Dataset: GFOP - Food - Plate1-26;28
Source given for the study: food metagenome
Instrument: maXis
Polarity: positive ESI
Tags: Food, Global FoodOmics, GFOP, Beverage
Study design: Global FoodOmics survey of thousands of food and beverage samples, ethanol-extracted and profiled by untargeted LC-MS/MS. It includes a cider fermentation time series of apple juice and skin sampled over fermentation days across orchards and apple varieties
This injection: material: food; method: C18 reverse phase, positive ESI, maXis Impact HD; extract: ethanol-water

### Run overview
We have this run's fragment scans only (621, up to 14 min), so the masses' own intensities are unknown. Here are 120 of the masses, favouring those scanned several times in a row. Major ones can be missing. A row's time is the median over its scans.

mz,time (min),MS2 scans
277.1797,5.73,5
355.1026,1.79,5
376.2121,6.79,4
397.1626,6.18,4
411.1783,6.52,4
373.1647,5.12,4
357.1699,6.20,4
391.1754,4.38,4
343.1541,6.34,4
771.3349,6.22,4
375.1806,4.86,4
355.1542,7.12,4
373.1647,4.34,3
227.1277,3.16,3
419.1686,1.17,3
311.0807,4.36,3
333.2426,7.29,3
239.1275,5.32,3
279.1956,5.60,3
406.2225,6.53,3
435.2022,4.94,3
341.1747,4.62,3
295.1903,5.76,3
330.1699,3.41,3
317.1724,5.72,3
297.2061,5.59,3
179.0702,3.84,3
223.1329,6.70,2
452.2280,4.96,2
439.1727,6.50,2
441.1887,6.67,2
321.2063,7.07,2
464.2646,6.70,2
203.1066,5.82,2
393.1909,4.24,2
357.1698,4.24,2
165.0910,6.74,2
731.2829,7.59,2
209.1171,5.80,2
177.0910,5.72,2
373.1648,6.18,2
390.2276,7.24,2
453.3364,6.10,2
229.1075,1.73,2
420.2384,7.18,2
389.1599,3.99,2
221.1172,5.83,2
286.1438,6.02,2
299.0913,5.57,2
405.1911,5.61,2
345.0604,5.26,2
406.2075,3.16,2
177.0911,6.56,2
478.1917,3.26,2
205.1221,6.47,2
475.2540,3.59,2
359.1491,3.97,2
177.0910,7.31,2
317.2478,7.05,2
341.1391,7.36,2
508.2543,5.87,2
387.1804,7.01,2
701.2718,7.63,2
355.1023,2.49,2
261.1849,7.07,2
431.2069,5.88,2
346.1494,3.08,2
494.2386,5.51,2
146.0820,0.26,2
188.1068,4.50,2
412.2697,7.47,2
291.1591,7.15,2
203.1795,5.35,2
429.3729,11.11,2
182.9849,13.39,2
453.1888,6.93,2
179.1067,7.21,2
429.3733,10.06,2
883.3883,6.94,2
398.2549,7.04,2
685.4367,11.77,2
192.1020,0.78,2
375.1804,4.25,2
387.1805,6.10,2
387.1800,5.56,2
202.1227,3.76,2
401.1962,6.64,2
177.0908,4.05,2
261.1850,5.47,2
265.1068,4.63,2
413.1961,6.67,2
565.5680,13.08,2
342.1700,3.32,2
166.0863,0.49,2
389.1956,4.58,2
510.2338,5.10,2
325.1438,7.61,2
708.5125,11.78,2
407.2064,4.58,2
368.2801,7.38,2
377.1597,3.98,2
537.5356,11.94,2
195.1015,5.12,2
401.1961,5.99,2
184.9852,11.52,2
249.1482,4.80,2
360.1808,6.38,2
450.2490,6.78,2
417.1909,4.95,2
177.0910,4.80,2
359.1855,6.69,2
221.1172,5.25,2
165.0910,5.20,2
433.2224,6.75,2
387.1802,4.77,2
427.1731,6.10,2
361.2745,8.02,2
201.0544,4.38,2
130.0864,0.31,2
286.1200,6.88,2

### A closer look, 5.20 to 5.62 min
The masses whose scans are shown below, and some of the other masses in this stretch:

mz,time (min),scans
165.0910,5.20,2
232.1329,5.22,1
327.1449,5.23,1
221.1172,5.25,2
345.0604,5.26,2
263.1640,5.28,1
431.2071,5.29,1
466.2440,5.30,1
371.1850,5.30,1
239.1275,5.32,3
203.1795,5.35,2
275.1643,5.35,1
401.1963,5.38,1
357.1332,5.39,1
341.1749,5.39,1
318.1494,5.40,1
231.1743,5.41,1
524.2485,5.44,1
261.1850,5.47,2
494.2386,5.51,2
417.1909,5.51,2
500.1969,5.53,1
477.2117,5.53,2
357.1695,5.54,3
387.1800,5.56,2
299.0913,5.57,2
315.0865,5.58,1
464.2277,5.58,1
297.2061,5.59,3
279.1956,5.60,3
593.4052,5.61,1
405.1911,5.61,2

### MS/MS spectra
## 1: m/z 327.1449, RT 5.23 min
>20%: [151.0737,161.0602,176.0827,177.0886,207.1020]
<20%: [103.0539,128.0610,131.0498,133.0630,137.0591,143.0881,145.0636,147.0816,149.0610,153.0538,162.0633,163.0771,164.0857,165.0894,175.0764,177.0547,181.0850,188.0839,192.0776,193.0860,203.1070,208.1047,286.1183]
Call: Reads as calcium adduct ion (CaC13H28O5Na+). Confidence 0.51.

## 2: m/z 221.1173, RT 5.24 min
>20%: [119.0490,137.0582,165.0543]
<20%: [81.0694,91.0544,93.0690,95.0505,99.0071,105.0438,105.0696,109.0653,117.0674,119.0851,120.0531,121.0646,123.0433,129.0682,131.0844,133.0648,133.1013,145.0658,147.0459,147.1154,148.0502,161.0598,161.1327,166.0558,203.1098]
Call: The ion is C13H17O3+. Confidence 1.00.
Peaks:
91.0544 = C7H7+
93.0690 = C7H9+
105.0696 = C8H9+
109.0653 = C7H9O+
119.0490 = C8H7O+
119.0851 = C9H11+
121.0646 = C8H9O+
123.0433 = C7H7O2+ (C6H10O lost)
133.0648 = C9H9O+ (C4H8O2 lost)
161.0598 = C10H9O2+ (C3H8O lost)
165.0543 = C9H9O3+ (C4H8 lost)

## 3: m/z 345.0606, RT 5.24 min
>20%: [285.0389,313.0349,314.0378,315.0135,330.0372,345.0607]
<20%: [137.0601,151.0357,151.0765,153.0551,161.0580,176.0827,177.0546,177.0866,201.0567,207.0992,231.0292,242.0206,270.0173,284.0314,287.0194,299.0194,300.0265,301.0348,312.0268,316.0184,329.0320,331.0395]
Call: The ion is C17H13O8+. Confidence 1.00.
Peaks:
285.0389 = C15H9O6+ (C2H4O2 lost)
301.0348 = C15H9O7+ (C2H4O lost)
313.0349 = C16H9O7+ (CH4O lost)
330.0372 = C16H10O8+•
345.0607 = C17H13O8+ (precursor)

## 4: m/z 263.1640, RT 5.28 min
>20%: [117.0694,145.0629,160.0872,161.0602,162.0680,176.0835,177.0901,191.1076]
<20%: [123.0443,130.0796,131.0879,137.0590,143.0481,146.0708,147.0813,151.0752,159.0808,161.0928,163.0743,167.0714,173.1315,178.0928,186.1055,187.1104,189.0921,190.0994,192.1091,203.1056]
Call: The ion is C16H23O3+. Confidence 0.99.
Peaks:
117.0694 = C9H9+
123.0443 = C7H7O2+
143.0481 = C10H7O+
151.0752 = C9H11O2+
159.0808 = C11H11O+
160.0872 = C11H12O+•
161.0602 = C10H9O2+
162.0680 = C10H10O2+•
163.0743 = C10H11O2+
173.1315 = C13H17+ (C3H6O3 lost)
176.0835 = C11H12O2+•
177.0901 = C11H13O2+ (C5H10O lost)
203.1056 = C13H15O2+ (C3H8O lost)

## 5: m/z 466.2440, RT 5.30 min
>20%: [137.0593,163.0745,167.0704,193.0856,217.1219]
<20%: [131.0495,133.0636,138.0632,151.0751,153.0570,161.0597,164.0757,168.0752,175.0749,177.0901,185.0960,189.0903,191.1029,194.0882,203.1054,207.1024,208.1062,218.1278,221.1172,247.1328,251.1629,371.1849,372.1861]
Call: Ion C24H36NO8+, likely [M+NH4]+ of C24H32O8; structure open. Confidence 0.99.
Possible structures for C24H32O8 [M+NH4]+ (probability):
COc1cc(CCC(CC(O)CCc2cc(OC)c(O)c(OC)c2)OC(C)=O)ccc1O (in silico), p=0.07
COc1cc(CCC(O)CC(CCc2cc(OC)c(O)c(OC)c2)OC(C)=O)ccc1O (in silico), p=0.03
not listed, p=0.90
Peaks:
131.0495 = C9H7O+
151.0751 = C9H11O2+
161.0597 = C10H9O2+
163.0745 = C10H11O2+
167.0704 = C9H11O3+
175.0749 = C11H11O2+
177.0901 = C11H13O2+
185.0960 = C13H13O+
193.0856 = C11H13O3+
207.1024 = C12H15O3+
217.1219 = C14H17O2+
371.1849 = C22H27O5+

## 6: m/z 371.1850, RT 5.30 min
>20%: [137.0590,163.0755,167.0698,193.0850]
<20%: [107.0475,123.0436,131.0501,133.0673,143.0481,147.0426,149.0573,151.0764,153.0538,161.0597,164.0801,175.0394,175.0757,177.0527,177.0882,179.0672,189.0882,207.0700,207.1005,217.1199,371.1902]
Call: The ion is C22H27O5+. Confidence 1.00.
Peaks:
123.0436 = C7H7O2+
143.0481 = C10H7O+
153.0538 = C8H9O3+
161.0597 = C10H9O2+
163.0755 = C10H11O2+
167.0698 = C9H11O3+
175.0394 = C10H7O3+
175.0757 = C11H11O2+
193.0850 = C11H13O3+
207.1005 = C12H15O3+

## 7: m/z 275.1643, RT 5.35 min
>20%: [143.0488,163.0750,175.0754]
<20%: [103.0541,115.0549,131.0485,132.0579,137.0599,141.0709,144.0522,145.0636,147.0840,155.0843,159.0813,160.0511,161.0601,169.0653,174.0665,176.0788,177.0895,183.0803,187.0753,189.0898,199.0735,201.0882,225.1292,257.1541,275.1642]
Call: The ion is C17H23O3+. Confidence 1.00.
Peaks:
103.0541 = C8H7+
115.0549 = C9H7+
131.0485 = C9H7O+
143.0488 = C10H7O+
160.0511 = C10H8O2+•
161.0601 = C10H9O2+
163.0750 = C10H11O2+
175.0754 = C11H11O2+
187.0753 = C12H11O2+ (C5H12O lost)
257.1541 = C17H21O2+ (H2O lost)
275.1642 = C17H23O3+ (precursor)

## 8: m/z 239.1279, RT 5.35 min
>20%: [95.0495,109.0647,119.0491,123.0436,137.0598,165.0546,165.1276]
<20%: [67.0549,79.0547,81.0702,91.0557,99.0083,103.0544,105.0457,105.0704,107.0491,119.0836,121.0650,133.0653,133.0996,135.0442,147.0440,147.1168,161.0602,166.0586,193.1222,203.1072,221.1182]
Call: Ion C13H19O4+, likely [M+H]+ of C13H18O4; structure open. Confidence 0.95.
Peaks:
67.0549 = C5H7+
79.0547 = C6H7+
81.0702 = C6H9+
95.0495 = C6H7O+
99.0083 = C4H3O3+
103.0544 = C8H7+
105.0704 = C8H9+
107.0491 = C7H7O+
109.0647 = C7H9O+
119.0491 = C8H7O+
121.0650 = C8H9O+
123.0436 = C7H7O2+
133.0653 = C9H9O+
135.0442 = C8H7O2+
147.1168 = C11H15+ (C2H4O4 lost)
161.0602 = C10H9O2+
165.0546 = C9H9O3+ (C4H10O lost)
165.1276 = C11H17O+ (C2H2O3 lost)
193.1222 = C12H17O2+ (CH2O2 lost)
203.1072 = C13H15O2+ (2 H2O lost)

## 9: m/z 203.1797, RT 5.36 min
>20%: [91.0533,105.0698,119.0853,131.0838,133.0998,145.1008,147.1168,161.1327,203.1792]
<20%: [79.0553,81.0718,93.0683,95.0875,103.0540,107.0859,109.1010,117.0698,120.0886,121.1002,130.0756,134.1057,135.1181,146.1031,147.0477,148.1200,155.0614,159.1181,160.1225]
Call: The ion is C15H23+. Confidence 1.00.
Peaks:
91.0533 = C7H7+
103.0540 = C8H7+
105.0698 = C8H9+ (C7H14 lost)
107.0859 = C8H11+ (C7H12 lost)
109.1010 = C8H13+ (C7H10 lost)
117.0698 = C9H9+ (C6H14 lost)
119.0853 = C9H11+ (C6H12 lost)
121.1002 = C9H13+ (C6H10 lost)
145.1008 = C11H13+ (C4H10 lost)
147.1168 = C11H15+ (C4H8 lost)
161.1327 = C12H17+ (C3H6 lost)
203.1792 = C15H23+ (precursor)

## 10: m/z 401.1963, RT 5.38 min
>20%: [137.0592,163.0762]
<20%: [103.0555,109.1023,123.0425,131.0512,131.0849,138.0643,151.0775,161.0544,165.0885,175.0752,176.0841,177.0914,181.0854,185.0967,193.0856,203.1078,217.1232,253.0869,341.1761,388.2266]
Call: The ion is C23H29O6+. Confidence 1.00. Class: Diarylheptanoids.
Possible structures for C23H30O7 [M+H-H2O]+ (probability):
COc1cc(CCC(O)CC(CCc2ccc(O)c(OC)c2)OC(C)=O)ccc1O, p=0.15
not listed, p=0.85
Peaks:
163.0762 = C10H11O2+
175.0752 = C11H11O2+
177.0914 = C11H13O2+
185.0967 = C13H13O+
193.0856 = C11H13O3+

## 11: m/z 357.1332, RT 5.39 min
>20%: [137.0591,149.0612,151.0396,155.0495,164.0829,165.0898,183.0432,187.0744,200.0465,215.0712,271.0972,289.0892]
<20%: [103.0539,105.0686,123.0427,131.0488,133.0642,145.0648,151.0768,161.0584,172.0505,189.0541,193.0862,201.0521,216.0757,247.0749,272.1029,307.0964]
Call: Ion C20H21O6+, likely [M+H]+ of C20H20O6; structure open. Confidence 0.82.
Possible structures for C20H20O6 [M+H]+ (probability):
Balanophonin, COc1cc(C2Oc3c(OC)cc(C=CC=O)cc3C2CO)ccc1O, p=0.12
COc1cc(C2c3cc(O)c(OC)cc3C=C(C=O)C2CO)ccc1O, p=0.09
COc1cc(C2Oc3c(OC)cc(C=CC(=O)O)cc3C2C)ccc1O (in silico), p=0.06
Vitedoin a, COc1cc(C2c3c(ccc(O)c3OC)C=C(C=O)C2CO)ccc1O, p=0.05
not listed, p=0.68
Peaks:
103.0539 = C8H7+
131.0488 = C9H7O+
133.0642 = C9H9O+
145.0648 = C10H9O+
151.0396 = C8H7O3+
155.0495 = C11H7O+
164.0829 = C10H12O2+•
183.0432 = C12H7O2+
187.0744 = C12H11O2+
189.0541 = C11H9O3+
193.0862 = C11H13O3+
200.0465 = C12H8O3+•
247.0749 = C17H11O2+
271.0972 = C16H15O4+ (C4H6O2 lost)
307.0964 = C19H15O4+

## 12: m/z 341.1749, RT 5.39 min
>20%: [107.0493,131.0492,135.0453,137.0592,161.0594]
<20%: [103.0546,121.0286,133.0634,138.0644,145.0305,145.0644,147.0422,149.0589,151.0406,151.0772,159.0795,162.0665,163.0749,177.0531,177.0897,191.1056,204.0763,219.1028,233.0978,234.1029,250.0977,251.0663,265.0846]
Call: Ion C21H25O4+, likely [M+H]+ of C21H24O4; structure open. Confidence 0.75.
Possible structures for C21H24O4 [M+H]+ (probability):
COc1ccc(C2COc3c(ccc(O)c3CC=C(C)C)C2)c(O)c1, p=0.14
COc1ccc(C2CCc3ccc(O)c(CC=C(C)C)c3O2)c(O)c1, p=0.14
Millinol B, C=CC(C)(C)c1cc2c(cc1O)OCC(c1ccc(O)cc1OC)C2, p=0.11
C=CC(C)(C)c1cc2c(cc1O)OCC(c1ccc(OC)cc1O)C2, p=0.04
COc1ccc(C2COc3cc(O)c(CC=C(C)C)cc3C2)c(O)c1, p=0.03
not listed, p=0.54
Peaks:
103.0546 = C8H7+
107.0493 = C7H7O+
121.0286 = C7H5O2+
131.0492 = C9H7O+
145.0644 = C10H9O+
149.0589 = C9H9O2+
159.0795 = C11H11O+
161.0594 = C10H9O2+
162.0665 = C10H10O2+•
163.0749 = C10H11O2+
191.1056 = C12H15O2+

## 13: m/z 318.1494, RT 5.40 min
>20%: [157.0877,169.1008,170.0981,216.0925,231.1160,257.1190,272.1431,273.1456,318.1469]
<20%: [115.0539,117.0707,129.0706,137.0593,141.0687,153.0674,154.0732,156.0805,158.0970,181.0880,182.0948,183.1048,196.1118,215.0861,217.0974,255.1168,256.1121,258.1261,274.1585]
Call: Tentative composition C21H20NO2+. Confidence 0.54.
Peaks:
115.0539 = C9H7+
117.0707 = C9H9+
129.0706 = C10H9+
156.0805 = C11H10N+
157.0877 = C11H11N+•
158.0970 = C11H12N+
169.1008 = C13H13+
181.0880 = C13H11N+•
196.1118 = C14H14N+
215.0861 = C17H11+
216.0925 = C17H12+•
231.1160 = C18H15+ (C3H5NO2 lost)
255.1168 = C20H15+ (CH5NO2 lost)
256.1121 = C19H14N+ (C2H6O2 lost)
257.1190 = C19H15N+•
272.1431 = C20H18N+ (CH2O2 lost)
274.1585 = C20H20N+ (CO2 lost)
318.1469 = C21H20NO2+ (precursor)

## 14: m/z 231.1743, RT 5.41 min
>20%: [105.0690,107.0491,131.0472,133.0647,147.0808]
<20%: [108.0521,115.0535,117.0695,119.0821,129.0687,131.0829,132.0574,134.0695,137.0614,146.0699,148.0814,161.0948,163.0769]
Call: Tentative composition C16H23O+. The call may need more than this one scan. Confidence 0.84.
Peaks:
105.0690 = C8H9+
107.0491 = C7H7O+
115.0535 = C9H7+
117.0695 = C9H9+
132.0574 = C9H8O+•
133.0647 = C9H9O+ (C7H14 lost)
147.0808 = C10H11O+ (C6H12 lost)

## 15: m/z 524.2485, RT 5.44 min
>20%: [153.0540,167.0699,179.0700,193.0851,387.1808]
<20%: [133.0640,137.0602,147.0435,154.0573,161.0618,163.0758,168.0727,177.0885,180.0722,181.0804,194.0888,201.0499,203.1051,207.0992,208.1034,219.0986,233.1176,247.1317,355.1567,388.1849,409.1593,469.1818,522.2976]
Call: The ion is C26H38NO10+. Confidence 0.92.
Peaks:
133.0640 = C9H9O+
147.0435 = C9H7O2+
153.0540 = C8H9O3+
163.0758 = C10H11O2+
167.0699 = C9H11O3+
179.0700 = C10H11O3+
193.0851 = C11H13O3+
233.1176 = C14H17O3+
387.1808 = C22H27O6+

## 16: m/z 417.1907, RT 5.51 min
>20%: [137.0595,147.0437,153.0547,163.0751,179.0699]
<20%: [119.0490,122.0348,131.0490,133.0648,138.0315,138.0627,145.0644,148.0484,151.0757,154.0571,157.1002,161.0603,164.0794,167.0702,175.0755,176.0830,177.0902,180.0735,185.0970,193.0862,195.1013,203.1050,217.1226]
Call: The ion is C23H29O7+. Confidence 1.00.
Peaks:
131.0490 = C9H7O+
147.0437 = C9H7O2+
153.0547 = C8H9O3+
161.0603 = C10H9O2+
163.0751 = C10H11O2+
167.0702 = C9H11O3+
175.0755 = C11H11O2+
177.0902 = C11H13O2+
179.0699 = C10H11O3+
193.0862 = C11H13O3+
217.1226 = C14H17O2+

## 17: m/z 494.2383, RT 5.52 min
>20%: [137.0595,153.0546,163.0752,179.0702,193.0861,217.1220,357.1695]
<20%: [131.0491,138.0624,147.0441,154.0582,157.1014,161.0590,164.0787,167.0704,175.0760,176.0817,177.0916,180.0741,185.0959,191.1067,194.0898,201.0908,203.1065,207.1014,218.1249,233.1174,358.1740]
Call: [M+NH4]+ of C25H32O9; a weak lead is COc1cc(CCC(CC(CCc2cc(O)c(O)c(OC)c2)OC(C)=O)OC(C)=O)ccc1O or something close to it. Confidence 0.52.
Possible structures for C25H32O9 [M+NH4]+ (probability):
COc1cc(CCC(CC(CCc2cc(O)c(O)c(OC)c2)OC(C)=O)OC(C)=O)ccc1O, p=0.39
not listed, p=0.61
Peaks:
131.0491 = C9H7O+
147.0441 = C9H7O2+
153.0546 = C8H9O3+
163.0752 = C10H11O2+
177.0916 = C11H13O2+
179.0702 = C10H11O3+
185.0959 = C13H13O+
193.0861 = C11H13O3+
203.1065 = C13H15O2+
207.1014 = C12H15O3+
217.1220 = C14H17O2+
233.1174 = C14H17O3+
357.1695 = C21H25O5+

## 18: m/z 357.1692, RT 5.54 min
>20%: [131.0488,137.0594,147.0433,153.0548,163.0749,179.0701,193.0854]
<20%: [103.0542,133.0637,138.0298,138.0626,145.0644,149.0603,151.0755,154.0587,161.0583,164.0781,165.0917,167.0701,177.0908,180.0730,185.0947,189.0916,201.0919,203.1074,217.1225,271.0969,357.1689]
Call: The ion is C21H25O5+. Confidence 1.00.
Peaks:
103.0542 = C8H7+
131.0488 = C9H7O+
145.0644 = C10H9O+
147.0433 = C9H7O2+
149.0603 = C9H9O2+
151.0755 = C9H11O2+
153.0548 = C8H9O3+
163.0749 = C10H11O2+
165.0917 = C10H13O2+
167.0701 = C9H11O3+
177.0908 = C11H13O2+
179.0701 = C10H11O3+
189.0916 = C12H13O2+
193.0854 = C11H13O3+
203.1074 = C13H15O2+
217.1225 = C14H17O2+
271.0969 = C16H15O4+ (C5H10O lost)
357.1689 = C21H25O5+ (precursor)

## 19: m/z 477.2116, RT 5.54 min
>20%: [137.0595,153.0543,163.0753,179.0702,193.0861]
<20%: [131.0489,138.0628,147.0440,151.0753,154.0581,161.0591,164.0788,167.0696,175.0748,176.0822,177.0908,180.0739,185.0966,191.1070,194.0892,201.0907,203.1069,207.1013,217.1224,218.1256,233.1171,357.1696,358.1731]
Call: Comes out with scan 17, and the two masses fit one molecule, C25H32O9, as [M+NH4]+ there and [M+H]+ here. That would make the ion C25H33O9+.
Possible structures for C25H32O9 [M+H]+ (probability):
COc1cc(CCC(CC(CCc2cc(O)c(O)c(OC)c2)OC(C)=O)OC(C)=O)ccc1O, p=0.46
not listed, p=0.54
Peaks:
131.0489 = C9H7O+
147.0440 = C9H7O2+
153.0543 = C8H9O3+
163.0753 = C10H11O2+
175.0748 = C11H11O2+
177.0908 = C11H13O2+
179.0702 = C10H11O3+
185.0966 = C13H13O+
193.0861 = C11H13O3+
207.1013 = C12H15O3+
217.1224 = C14H17O2+
233.1171 = C14H17O3+
357.1696 = C21H25O5+

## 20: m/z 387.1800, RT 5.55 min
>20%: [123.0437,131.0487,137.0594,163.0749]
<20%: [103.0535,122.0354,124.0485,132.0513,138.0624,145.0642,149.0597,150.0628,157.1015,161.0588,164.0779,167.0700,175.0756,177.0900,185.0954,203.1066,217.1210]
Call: The ion is C22H27O6+. Confidence 1.00. Class: Diarylheptanoids.
Possible structures (probability):
COc1cc(CCC(C=CCCc2ccc(O)c(O)c2)OC(C)=O)ccc1O as [M+H]+ (in silico), p=0.09
COc1cc(CCC(CC(O)CCc2ccc(O)c(O)c2)OC(C)=O)ccc1O as [M+H-H2O]+ (in silico), p=0.03
not listed, p=0.88
Peaks:
123.0437 = C7H7O2+
131.0487 = C9H7O+
145.0642 = C10H9O+
149.0597 = C9H9O2+
161.0588 = C10H9O2+
163.0749 = C10H11O2+
177.0900 = C11H13O2+
203.1066 = C13H15O2+

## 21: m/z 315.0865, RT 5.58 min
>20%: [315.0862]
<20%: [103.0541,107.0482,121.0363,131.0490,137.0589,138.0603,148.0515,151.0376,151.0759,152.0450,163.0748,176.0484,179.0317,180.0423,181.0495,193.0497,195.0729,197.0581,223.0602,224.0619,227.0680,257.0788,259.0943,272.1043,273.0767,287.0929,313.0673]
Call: The ion is C17H15O6+. Confidence 0.92.
Peaks:
103.0541 = C8H7+
107.0482 = C7H7O+
131.0490 = C9H7O+
148.0515 = C9H8O2+•
151.0759 = C9H11O2+
163.0748 = C10H11O2+
180.0423 = C9H8O4+•
181.0495 = C9H9O4+
193.0497 = C10H9O4+
223.0602 = C11H11O5+ (C6H4O lost)
315.0862 = C17H15O6+ (precursor)

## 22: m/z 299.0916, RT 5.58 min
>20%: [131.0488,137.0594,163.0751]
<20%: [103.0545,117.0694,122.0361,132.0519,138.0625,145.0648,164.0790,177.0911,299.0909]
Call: The ion is C17H15O5+. Confidence 0.99.
Peaks:
103.0545 = C8H7+
131.0488 = C9H7O+
145.0648 = C10H9O+
163.0751 = C10H11O2+
299.0909 = C17H15O5+ (precursor)

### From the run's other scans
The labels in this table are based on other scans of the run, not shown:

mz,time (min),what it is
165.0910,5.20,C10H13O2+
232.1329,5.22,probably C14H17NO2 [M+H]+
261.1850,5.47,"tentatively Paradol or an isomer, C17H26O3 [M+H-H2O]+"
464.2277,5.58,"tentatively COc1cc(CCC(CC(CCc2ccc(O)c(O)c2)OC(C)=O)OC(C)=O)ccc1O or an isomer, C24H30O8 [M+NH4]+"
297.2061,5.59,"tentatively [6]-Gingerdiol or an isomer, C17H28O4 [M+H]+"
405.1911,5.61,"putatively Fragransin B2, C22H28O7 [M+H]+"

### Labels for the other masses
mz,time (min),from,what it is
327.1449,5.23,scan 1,probably a calcium adduct ion
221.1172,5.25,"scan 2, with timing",probably [M+H-H2O]+ of the molecule that gives 239.1275 (C13H18O4)
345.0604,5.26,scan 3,C17H13O8+
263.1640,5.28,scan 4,C16H23O3+
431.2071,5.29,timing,probably [M+H-H2O]+ of the molecule that gives 466.2440 (C24H32O8)
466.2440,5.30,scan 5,probably C24H32O8 [M+NH4]+
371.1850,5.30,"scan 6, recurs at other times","C22H27O5+ (perhaps background, or a peak's tail)"
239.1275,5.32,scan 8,probably C13H18O4 [M+H]+
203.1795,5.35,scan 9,C15H23+
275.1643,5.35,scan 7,C17H23O3+
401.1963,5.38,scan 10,C23H29O6+
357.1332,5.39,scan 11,probably C20H20O6 [M+H]+
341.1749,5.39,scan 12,probably C21H24O4 [M+H]+
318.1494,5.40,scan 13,tentatively C21H20NO2+
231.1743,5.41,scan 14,tentatively C16H23O+
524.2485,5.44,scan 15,C26H38NO10+
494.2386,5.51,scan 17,"tentatively COc1cc(CCC(CC(CCc2cc(O)c(O)c(OC)c2)OC(C)=O)OC(C)=O)ccc1O or an isomer, C25H32O9 [M+NH4]+"
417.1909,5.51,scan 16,C23H29O7+
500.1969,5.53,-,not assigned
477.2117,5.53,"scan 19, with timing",probably [M+H]+ of the molecule that gives 494.2386 (C25H32O9)
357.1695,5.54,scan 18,C21H25O5+
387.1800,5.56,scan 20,C22H27O6+
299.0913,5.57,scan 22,C17H15O5+
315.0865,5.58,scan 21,C17H15O6+
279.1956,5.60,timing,probably [M+H-H2O]+ of the molecule that gives 297.2061 (tentatively [6]-Gingerdiol or an isomer)
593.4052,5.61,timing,probably [2M+H]+ of the molecule that gives 297.2061 (tentatively [6]-Gingerdiol or an isomer)

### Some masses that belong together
- At 5.30 min, 2 masses probably come from one molecule, C24H32O8: 466.2440 [M+NH4]+ and 431.2071 [M+H-H2O]+.
- At 5.32 min, 2 masses probably come from one molecule, C13H18O4: 239.1275 [M+H]+ and 221.1172 [M+H-H2O]+.
- At 5.51 min, 2 masses probably come from one molecule, tentatively COc1cc(CCC(CC(CCc2cc(O)c(O)c(OC)c2)OC(C)=O)OC(C)=O)ccc1O or an isomer (C25H32O9): 494.2386 [M+NH4]+ and 477.2117 [M+H]+.
- At 5.59 min, 3 masses probably come from one molecule, tentatively [6]-Gingerdiol or an isomer (C17H28O4): 297.2061 [M+H]+, 279.1956 [M+H-H2O]+ and 593.4052 [2M+H]+.